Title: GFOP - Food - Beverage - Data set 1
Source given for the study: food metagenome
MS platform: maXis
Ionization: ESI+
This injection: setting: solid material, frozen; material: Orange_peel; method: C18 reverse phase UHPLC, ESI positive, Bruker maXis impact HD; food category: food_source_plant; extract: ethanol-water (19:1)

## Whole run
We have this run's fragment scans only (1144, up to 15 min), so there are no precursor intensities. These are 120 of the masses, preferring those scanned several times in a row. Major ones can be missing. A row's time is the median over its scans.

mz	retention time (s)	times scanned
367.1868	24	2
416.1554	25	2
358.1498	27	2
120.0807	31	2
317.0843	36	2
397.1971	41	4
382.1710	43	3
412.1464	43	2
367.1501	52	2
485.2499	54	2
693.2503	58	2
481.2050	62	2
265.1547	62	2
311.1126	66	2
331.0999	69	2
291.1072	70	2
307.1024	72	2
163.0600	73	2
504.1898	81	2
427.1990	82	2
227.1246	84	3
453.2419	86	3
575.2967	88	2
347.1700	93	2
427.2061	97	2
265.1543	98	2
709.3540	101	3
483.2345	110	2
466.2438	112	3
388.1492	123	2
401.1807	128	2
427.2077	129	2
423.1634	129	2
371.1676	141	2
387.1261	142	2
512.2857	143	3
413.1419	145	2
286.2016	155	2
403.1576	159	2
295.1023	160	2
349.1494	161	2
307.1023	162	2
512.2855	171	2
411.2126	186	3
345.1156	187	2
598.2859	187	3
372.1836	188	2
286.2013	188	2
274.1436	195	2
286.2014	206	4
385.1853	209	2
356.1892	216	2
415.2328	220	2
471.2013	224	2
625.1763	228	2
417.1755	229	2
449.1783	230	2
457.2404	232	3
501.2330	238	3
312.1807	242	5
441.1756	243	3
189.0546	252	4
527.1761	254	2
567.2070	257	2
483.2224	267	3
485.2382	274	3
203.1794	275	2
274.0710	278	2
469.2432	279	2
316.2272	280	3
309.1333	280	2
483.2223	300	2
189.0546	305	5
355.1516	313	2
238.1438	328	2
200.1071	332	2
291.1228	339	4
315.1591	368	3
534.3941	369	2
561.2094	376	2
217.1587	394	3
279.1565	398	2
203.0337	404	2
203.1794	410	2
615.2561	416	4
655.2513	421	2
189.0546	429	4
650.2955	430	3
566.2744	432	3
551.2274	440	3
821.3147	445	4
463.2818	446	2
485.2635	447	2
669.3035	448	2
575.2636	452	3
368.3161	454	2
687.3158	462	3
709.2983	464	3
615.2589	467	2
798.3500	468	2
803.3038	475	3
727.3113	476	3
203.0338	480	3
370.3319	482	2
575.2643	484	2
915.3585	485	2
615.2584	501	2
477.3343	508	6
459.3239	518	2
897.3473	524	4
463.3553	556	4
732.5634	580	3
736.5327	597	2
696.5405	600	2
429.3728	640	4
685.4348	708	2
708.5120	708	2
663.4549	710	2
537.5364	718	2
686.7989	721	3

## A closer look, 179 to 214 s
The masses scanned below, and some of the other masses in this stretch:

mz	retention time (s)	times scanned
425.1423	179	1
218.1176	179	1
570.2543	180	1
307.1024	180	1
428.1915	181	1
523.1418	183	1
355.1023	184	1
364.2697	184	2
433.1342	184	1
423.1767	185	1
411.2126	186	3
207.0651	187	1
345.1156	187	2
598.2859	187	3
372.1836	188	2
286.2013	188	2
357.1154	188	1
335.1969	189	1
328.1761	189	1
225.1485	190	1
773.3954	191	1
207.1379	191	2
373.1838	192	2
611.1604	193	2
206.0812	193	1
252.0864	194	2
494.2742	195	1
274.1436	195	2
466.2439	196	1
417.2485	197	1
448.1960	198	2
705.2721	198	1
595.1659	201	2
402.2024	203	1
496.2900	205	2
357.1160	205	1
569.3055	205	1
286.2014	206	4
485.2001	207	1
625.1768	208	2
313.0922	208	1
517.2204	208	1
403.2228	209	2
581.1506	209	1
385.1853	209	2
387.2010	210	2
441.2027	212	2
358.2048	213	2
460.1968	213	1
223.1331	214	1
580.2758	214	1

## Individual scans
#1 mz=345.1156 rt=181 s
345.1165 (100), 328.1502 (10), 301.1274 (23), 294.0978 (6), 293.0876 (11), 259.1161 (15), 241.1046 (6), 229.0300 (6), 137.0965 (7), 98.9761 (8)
Neutral losses: C3H2O3 to 259.1161. Small ions: 137.0965 C9H13O+.

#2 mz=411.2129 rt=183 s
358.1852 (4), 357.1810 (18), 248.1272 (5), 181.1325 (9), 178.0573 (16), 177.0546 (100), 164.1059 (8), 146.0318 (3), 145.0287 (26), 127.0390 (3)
Fragment formulas: 357.1810 C20H25N2O4+, 177.0546 C10H9O3+, 145.0287 C9H5O2+. Tentative composition C20H31N2O7+. (p = 0.67)

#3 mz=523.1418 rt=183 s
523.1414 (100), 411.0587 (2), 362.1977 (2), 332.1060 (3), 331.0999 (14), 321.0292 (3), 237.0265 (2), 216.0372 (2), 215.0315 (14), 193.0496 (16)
Tentative composition C22H28NaO13+. This ion alone may not settle the call. (p = 0.56)

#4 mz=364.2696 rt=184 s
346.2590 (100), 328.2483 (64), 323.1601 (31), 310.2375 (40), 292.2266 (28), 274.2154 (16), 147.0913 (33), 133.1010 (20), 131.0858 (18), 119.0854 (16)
Peaks explained: 346.2590 C18H36NO5+, 328.2483 C18H34NO4+, 310.2375 C18H32NO3+. Likely formula C18H37NO6 ([M+H]+, ion C18H38NO6+). (p = 0.98).
Candidates for C18H37NO6 [M+H]+, with the chance of each:
OCCCC(O)CCCCCCCCC(O)C1NC(CO)C(O)C1O: 23%
OCCCC(O)C(O)CCCCCCCCC1NC(CO)C(O)C1O: 3%
OCCCCC(O)CCC(O)CCCCCC1NC(CO)C(O)C1O (in silico): 3%
OCCCCC(O)CCCCCCCC(O)C1NC(CO)C(O)C1O (in silico): 3%
something else: 68%

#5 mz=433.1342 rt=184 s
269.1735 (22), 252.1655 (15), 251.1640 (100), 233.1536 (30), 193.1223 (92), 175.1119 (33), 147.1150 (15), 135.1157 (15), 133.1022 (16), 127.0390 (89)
Fragment formulas: 233.1536 C15H21O2+, 193.1223 C12H17O2+, 175.1119 C12H15O+, 127.0390 C6H7O3+. [M+H]+ of C18H24O12; probably Licoagroside B, Cc1occc(=O)c1OC1OC(COC(=O)CC(C)(O)CC(=O)O)C(O)C(O)C1O or a near isomer. (p = 0.77).
Candidates for C18H24O12 [M+H]+, with the chance of each:
Licoagroside B, Cc1occc(=O)c1OC1OC(COC(=O)CC(C)(O)CC(=O)O)C(O)C(O)C1O: 21%
something else: 79%

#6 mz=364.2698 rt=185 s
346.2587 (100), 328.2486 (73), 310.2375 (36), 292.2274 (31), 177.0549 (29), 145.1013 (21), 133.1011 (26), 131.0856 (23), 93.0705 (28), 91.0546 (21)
Peaks explained: 346.2587 C18H36NO5+, 328.2486 C18H34NO4+, 310.2375 C18H32NO3+, 292.2274 C18H30NO2+. Likely formula C18H37NO6 ([M+H]+, ion C18H38NO6+). (p = 0.97).
Candidates for C18H37NO6 [M+H]+, with the chance of each:
OCCCC(O)CCCCCCCCC(O)C1NC(CO)C(O)C1O: 23%
OCCCC(O)C(O)CCCCCCCCC1NC(CO)C(O)C1O: 3%
OCCCCC(O)CCC(O)CCCCCC1NC(CO)C(O)C1O (in silico): 3%
OCCCCC(O)CCCCCCCC(O)C1NC(CO)C(O)C1O (in silico): 3%
something else: 68%

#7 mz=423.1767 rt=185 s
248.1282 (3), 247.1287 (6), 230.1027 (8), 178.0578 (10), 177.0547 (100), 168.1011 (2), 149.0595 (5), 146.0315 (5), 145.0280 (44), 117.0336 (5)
Peaks explained: 177.0547 C10H9O3+, 145.0280 C9H5O2+. Likely formula C20H26N2O8 ([M+H]+, ion C20H27N2O8+). (p = 0.90).
Candidates for C20H26N2O8 [M+H]+, with the chance of each:
COc1cc(C=CC(=O)NC(CCC(=O)NC(C(=O)O)C(C)C)C(=O)O)ccc1O (in silico): 14%
something else: 86%

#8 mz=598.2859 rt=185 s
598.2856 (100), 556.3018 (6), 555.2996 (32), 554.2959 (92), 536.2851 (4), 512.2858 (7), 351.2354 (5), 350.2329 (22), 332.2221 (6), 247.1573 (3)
Fragments: 554.2959 C28H44NO10+, 512.2858 C26H42NO9+, 350.2329 C20H32NO4+. Tentative composition C29H44NO12+. (p = 0.59)

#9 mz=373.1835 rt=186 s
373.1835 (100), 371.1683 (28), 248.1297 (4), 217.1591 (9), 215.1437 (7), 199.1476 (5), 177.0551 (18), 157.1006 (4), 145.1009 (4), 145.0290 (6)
Small ions: 145.1009 C11H13+.

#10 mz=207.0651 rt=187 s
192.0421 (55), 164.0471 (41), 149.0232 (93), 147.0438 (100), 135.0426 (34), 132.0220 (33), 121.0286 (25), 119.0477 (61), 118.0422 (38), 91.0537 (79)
Composition C11H11O4+; not identified further. This ion alone may not settle the call. (p = 0.98)

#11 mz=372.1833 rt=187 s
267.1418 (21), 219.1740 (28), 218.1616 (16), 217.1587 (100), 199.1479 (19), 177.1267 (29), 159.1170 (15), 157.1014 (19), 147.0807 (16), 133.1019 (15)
Assigned ions: 217.1587 C15H21O+, 177.1267 C12H17O+. Tentative composition C18H30NO5S+. (p = 0.54)

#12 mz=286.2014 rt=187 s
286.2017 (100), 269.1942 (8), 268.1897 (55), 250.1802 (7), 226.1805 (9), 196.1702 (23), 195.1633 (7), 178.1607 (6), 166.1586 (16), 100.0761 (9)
Fragment formulas: 268.1897 C15H26NO3+, 226.1805 C13H24NO2+, 196.1702 C12H22NO+, 166.1586 C11H20N+. Composition C15H28NO4+; not identified further. (p = 0.98)

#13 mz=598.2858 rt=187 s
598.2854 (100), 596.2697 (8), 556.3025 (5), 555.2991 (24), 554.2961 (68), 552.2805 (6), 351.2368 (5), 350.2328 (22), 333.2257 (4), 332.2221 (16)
Assigned product ions: 554.2961 C28H44NO10+, 350.2328 C20H32NO4+. Tentative composition C29H44NO12+. (p = 0.59)

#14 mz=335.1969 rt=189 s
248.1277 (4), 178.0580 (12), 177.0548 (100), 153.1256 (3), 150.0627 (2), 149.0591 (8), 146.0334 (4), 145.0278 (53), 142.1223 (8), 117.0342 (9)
Peaks explained: 177.0548 C10H9O3+, 145.0278 C9H5O2+, 117.0342 C8H5O+. Likely formula C18H26N2O4 ([M+H]+, ion C18H27N2O4+). (p = 0.98).
Candidates for C18H26N2O4 [M+H]+, with the chance of each:
COc1cc(C=CC(=O)NCCCCNC(=O)C(C)C)ccc1O (in silico): 13%
COc1cc(C=CC(=O)NCCCCN2CCOCC2)ccc1O (in silico): 4%
something else: 83%

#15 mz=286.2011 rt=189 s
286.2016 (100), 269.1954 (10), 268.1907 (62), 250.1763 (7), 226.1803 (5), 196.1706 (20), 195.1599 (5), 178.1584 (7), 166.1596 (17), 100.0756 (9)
Peaks explained: 268.1907 C15H26NO3+, 166.1596 C11H20N+, 100.0756 C5H10NO+. Composition C15H28NO4+; not identified further. (p = 0.98)

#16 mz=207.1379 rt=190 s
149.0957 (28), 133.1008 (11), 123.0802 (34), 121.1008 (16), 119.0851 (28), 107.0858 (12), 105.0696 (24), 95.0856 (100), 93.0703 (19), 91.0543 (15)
Composition C13H19O2+; not identified further. (p = 1.00)

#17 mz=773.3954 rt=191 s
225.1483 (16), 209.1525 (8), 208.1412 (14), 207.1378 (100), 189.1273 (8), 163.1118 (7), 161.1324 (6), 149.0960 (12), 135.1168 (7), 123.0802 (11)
Assigned ions: 225.1483 C13H21O3+, 207.1378 C13H19O2+. Composition C38H61O16+; not identified further. (p = 0.98).
Candidates for C19H30O8 [2M+H]+, with the chance of each:
CC1=C(C=CC(C)O)C(C)(C)CC(OC2OC(CO)C(O)C(O)C2O)C1=O (in silico): 13%
Apocynoside I, CC(O)C=CC1C(COC2OC(CO)C(O)C(O)C2O)=CC(=O)CC1(C)C: 5%
CC1=CC(=O)CC(C)(C)C1=CC(O)C(C)OC1OC(CO)C(O)C(O)C1O: 4%
CC1=C(C=CC(C)OC2OC(CO)C(O)C(O)C2O)C(C)(C)CC(O)C1=O: 4%
something else: 74%

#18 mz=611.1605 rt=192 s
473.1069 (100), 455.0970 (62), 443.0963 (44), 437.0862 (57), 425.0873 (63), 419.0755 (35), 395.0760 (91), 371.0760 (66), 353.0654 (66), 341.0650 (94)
Fragment formulas: 473.1069 C23H21O11+, 443.0963 C22H19O10+, 371.0760 C19H15O8+, 353.0654 C19H13O7+, 341.0650 C18H13O7+. Composition C27H31O16+; not identified further. (p = 1.00)

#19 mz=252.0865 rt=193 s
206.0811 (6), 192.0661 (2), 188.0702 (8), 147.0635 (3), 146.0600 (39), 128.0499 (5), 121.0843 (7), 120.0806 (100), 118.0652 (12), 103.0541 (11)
Composition C12H14NO5+; not identified further. (p = 1.00)

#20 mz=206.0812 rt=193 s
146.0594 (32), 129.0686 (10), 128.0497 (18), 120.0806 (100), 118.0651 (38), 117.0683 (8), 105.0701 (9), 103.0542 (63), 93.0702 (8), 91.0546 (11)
Tentative composition C11H12NO3+. This ion alone may not settle the call. (p = 0.87)

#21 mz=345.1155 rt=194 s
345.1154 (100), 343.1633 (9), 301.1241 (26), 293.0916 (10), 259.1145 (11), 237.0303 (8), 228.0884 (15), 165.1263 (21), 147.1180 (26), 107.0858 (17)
Neutral losses: C3H2O3 to 259.1145. Small ions: 107.0858 C8H11+.

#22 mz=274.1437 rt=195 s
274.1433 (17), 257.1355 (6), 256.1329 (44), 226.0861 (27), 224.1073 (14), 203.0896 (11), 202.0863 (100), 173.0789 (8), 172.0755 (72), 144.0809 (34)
Fragment formulas: 256.1329 C16H18NO2+, 202.0863 C12H12NO2+, 172.0755 C11H10NO+. Likely formula C16H19NO3 ([M+H]+, ion C16H20NO3+). (p = 0.93).
Candidates, with the chance of each:
COc1c(CC2OC2(C)C)c(=O)n(C)c2ccccc12 as [M+H]+: 14%
Edulinine, COc1c(CC(O)C(C)(C)O)c(=O)n(C)c2ccccc12 as [M+H-H2O]+: 11%
Orijanone, COc1c(CC(=O)C(C)C)c(=O)n(C)c2ccccc12 as [M+H]+: 11%
COc1c2c(nc3c(C)cccc13)OC(C(C)(C)O)C2 as [M+H]+ (in silico): 6%
something else: 58%

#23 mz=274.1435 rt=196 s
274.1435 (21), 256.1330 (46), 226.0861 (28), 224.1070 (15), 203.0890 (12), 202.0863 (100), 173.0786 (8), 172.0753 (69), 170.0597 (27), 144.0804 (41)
Peaks explained: 256.1330 C16H18NO2+, 202.0863 C12H12NO2+, 172.0753 C11H10NO+, 144.0804 C10H10N+. Likely formula C16H19NO3 ([M+H]+, ion C16H20NO3+). (p = 0.92).
Candidates, with the chance of each:
COc1c(CC2OC2(C)C)c(=O)n(C)c2ccccc12 as [M+H]+: 14%
Edulinine, COc1c(CC(O)C(C)(C)O)c(=O)n(C)c2ccccc12 as [M+H-H2O]+: 11%
Orijanone, COc1c(CC(=O)C(C)C)c(=O)n(C)c2ccccc12 as [M+H]+: 11%
COc1c2c(nc3c(C)cccc13)OC(C(C)(C)O)C2 as [M+H]+ (in silico): 6%
something else: 58%

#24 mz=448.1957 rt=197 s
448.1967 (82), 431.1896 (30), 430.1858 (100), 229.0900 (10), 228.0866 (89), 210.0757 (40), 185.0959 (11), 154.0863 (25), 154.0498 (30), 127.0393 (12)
Fragment formulas: 430.1858 C23H28NO7+, 228.0866 C10H14NO5+, 210.0757 C10H12NO4+, 154.0498 C7H8NO3+. Tentative composition C23H30NO8+. (p = 0.53)

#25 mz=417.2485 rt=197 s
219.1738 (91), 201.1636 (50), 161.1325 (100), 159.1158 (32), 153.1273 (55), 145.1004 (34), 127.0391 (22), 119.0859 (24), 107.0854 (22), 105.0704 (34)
Assigned ions: 219.1738 C15H23O+, 201.1636 C15H21+, 161.1325 C12H17+, 153.1273 C10H17O+, 145.1004 C11H13+, 105.0704 C8H9+. Likely formula C21H36O8 ([M+H]+, ion C21H37O8+). (p = 0.92)

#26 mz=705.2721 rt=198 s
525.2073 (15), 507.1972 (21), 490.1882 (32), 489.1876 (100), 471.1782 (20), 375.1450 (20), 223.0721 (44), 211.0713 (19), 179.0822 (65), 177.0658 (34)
Neutral losses: C6H12O6 to 525.2073.

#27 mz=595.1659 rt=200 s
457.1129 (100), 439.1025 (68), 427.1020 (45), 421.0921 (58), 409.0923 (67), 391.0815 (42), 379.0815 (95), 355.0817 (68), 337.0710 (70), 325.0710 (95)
Assigned product ions: 457.1129 C23H21O10+, 337.0710 C19H13O6+, 325.0710 C18H13O6+. Level 2: Vicenin 2 | C27H30O15 | [M+H]+ | O=c1cc(-c2ccc(O)cc2)oc2c(C3OC(CO)C(O)C(O)C3O)c(O)c(C3OC(CO)C(O)C(O)C3O)c(O)c12 Could also be 5,7-dihydroxy-3-(4-hydroxyphenyl)-6,8-bis[3,4,5-trihydroxy-6-(hydroxymethyl)oxan-2-yl]chromen-4-one (O=c1c(-c2ccc(O)cc2)coc2c(C3OC(CO)C(O)C(O)C3O)c(O)c(C3OC(CO)C(O)C(O)C3O)c(O)c12).

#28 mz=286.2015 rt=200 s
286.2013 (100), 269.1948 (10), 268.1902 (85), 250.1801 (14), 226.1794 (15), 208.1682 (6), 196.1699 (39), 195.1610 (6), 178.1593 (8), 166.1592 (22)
Assigned ions: 268.1902 C15H26NO3+, 196.1699 C12H22NO+, 166.1592 C11H20N+. Composition C15H28NO4+; not identified further. (p = 0.98)

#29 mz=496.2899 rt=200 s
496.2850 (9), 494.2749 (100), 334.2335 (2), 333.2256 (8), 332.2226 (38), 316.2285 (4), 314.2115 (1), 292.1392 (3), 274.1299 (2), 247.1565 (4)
Tentative composition C26H42NO8+.

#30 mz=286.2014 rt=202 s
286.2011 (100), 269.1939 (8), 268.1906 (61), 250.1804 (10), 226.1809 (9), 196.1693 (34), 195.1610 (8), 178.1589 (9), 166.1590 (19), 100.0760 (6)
Peaks explained: 268.1906 C15H26NO3+, 196.1693 C12H22NO+. Composition C15H28NO4+; not identified further. (p = 0.98)

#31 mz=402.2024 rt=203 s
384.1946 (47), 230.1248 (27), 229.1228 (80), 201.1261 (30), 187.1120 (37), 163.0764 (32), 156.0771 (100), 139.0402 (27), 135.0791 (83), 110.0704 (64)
Assigned ions: 229.1228 C15H17O2+, 187.1120 C13H15O+, 156.0771 C6H10N3O2+, 110.0704 C5H8N3+. Likely formula C21H27N3O5 ([M+H]+, ion C21H28N3O5+). (p = 0.74).
Candidates for C21H27N3O5 [M+H]+, with the chance of each:
CC(C=CC1(O)C(C)=CC(=O)CC1(C)C)=CC(=O)NC(Cc1cnc[nH]1)C(=O)O: 43%
something else: 57%

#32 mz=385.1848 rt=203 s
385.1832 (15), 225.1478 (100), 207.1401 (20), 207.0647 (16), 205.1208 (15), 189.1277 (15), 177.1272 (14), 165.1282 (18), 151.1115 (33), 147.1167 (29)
Fragment formulas: 225.1478 C13H21O3+, 207.0647 C11H11O4+, 189.1277 C13H17O+, 165.1282 C11H17O+, 151.1115 C10H15O+, 147.1167 C11H15+. Likely formula C19H28O8 ([M+H]+, ion C19H29O8+). (p = 0.74)

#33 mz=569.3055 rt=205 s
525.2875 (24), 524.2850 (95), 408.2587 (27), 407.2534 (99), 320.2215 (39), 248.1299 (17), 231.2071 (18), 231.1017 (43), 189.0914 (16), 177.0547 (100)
Neutral losses: CH3NO to 524.2850, C6H10O5 to 407.2534.

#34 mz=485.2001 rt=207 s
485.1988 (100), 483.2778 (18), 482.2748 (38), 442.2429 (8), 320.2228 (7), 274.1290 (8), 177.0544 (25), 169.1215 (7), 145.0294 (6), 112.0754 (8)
Small ions: 112.0754 C6H10NO+.

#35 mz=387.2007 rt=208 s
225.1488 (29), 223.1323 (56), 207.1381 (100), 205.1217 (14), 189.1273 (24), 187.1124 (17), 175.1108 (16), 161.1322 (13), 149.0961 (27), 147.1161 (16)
Peaks explained: 225.1488 C13H21O3+, 223.1323 C13H19O3+, 207.1381 C13H19O2+. Likely formula C19H30O8 ([M+H]+, ion C19H31O8+). (p = 0.95)

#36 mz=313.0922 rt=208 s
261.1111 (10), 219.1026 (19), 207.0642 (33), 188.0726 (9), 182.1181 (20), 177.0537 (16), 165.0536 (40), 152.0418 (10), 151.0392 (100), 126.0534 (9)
Tentative composition C14H17O8+. (p = 0.78)

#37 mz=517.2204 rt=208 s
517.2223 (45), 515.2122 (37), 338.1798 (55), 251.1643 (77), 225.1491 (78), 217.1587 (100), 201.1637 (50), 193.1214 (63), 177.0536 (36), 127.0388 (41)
Small ions: 127.0388 C6H7O3+.

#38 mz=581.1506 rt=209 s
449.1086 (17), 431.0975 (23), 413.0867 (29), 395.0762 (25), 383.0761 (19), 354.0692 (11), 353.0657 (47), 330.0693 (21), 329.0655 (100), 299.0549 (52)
Peaks explained: 413.0867 C21H17O9+, 353.0657 C19H13O7+, 329.0655 C17H13O7+, 299.0549 C16H11O6+. Composition C26H29O15+; not identified further. (p = 1.00)

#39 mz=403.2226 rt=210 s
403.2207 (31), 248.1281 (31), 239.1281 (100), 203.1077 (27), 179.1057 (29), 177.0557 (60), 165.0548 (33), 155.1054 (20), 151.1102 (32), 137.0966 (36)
Peaks explained: 239.1281 C13H19O4+, 165.0548 C9H9O3+, 137.0966 C9H13O+. Tentative composition C22H31N2O5+. (p = 0.79)

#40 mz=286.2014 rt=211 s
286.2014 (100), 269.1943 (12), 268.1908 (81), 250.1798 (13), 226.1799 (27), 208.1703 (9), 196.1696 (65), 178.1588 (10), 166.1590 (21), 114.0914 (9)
Assigned ions: 268.1908 C15H26NO3+, 226.1799 C13H24NO2+, 196.1696 C12H22NO+. Composition C15H28NO4+; not identified further. (p = 0.98)

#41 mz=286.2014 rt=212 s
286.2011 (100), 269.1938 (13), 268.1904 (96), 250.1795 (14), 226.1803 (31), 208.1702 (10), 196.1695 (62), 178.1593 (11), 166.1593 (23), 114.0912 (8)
Peaks explained: 268.1904 C15H26NO3+, 250.1795 C15H24NO2+, 226.1803 C13H24NO2+, 196.1695 C12H22NO+, 178.1593 C12H20N+, 166.1593 C11H20N+. Composition C15H28NO4+; not identified further. (p = 0.98)

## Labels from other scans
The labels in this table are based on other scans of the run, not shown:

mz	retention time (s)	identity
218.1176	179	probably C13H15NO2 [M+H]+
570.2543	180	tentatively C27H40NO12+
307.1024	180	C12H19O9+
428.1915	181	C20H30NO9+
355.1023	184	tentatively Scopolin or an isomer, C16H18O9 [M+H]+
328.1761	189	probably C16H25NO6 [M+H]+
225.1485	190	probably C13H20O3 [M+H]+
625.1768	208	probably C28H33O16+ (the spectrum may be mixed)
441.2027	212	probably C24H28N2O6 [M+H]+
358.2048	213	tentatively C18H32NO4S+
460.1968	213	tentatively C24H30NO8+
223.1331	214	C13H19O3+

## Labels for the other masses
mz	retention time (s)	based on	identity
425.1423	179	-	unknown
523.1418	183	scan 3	tentatively C22H28NaO13+
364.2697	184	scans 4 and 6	probably C18H37NO6 [M+H]+
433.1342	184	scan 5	likely Licoagroside B or an isomer, C18H24O12 [M+H]+
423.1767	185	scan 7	probably C20H26N2O8 [M+H]+
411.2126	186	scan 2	tentatively C20H31N2O7+
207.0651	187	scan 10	probably C11H11O4+
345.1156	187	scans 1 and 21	unknown
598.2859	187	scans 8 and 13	tentatively C29H44NO12+
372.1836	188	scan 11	tentatively C18H30NO5S+
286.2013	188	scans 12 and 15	C15H28NO4+
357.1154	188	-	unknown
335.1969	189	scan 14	probably C18H26N2O4 [M+H]+
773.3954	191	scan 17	C38H61O16+
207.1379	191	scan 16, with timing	probably [M+H-H2O]+ of the molecule that gives 225.1485 (C13H20O3)
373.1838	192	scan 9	unknown
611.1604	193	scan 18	C27H31O16+
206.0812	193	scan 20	tentatively C11H12NO3+
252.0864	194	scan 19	C12H14NO5+
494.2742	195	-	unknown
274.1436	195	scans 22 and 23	probably C16H19NO3 [M+H]+
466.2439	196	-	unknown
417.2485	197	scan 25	probably C21H36O8 [M+H]+
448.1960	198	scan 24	tentatively C23H30NO8+
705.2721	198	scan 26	unknown
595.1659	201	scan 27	putatively Vicenin 2 or an isomer, C27H30O15 [M+H]+
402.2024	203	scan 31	probably C21H27N3O5 [M+H]+
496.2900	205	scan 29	tentatively C26H42NO8+
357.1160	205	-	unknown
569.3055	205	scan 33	unknown
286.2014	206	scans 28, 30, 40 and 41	C15H28NO4+
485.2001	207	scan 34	unknown
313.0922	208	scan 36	tentatively C14H17O8+
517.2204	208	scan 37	unknown
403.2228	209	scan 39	tentatively C22H31N2O5+
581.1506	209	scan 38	C26H29O15+
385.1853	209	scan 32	probably C19H28O8 [M+H]+
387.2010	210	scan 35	probably C19H30O8 [M+H]+
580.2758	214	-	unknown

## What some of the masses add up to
- At 190 s, 2 masses probably come from one molecule, C13H20O3: 225.1485 [M+H]+ and 207.1379 [M+H-H2O]+.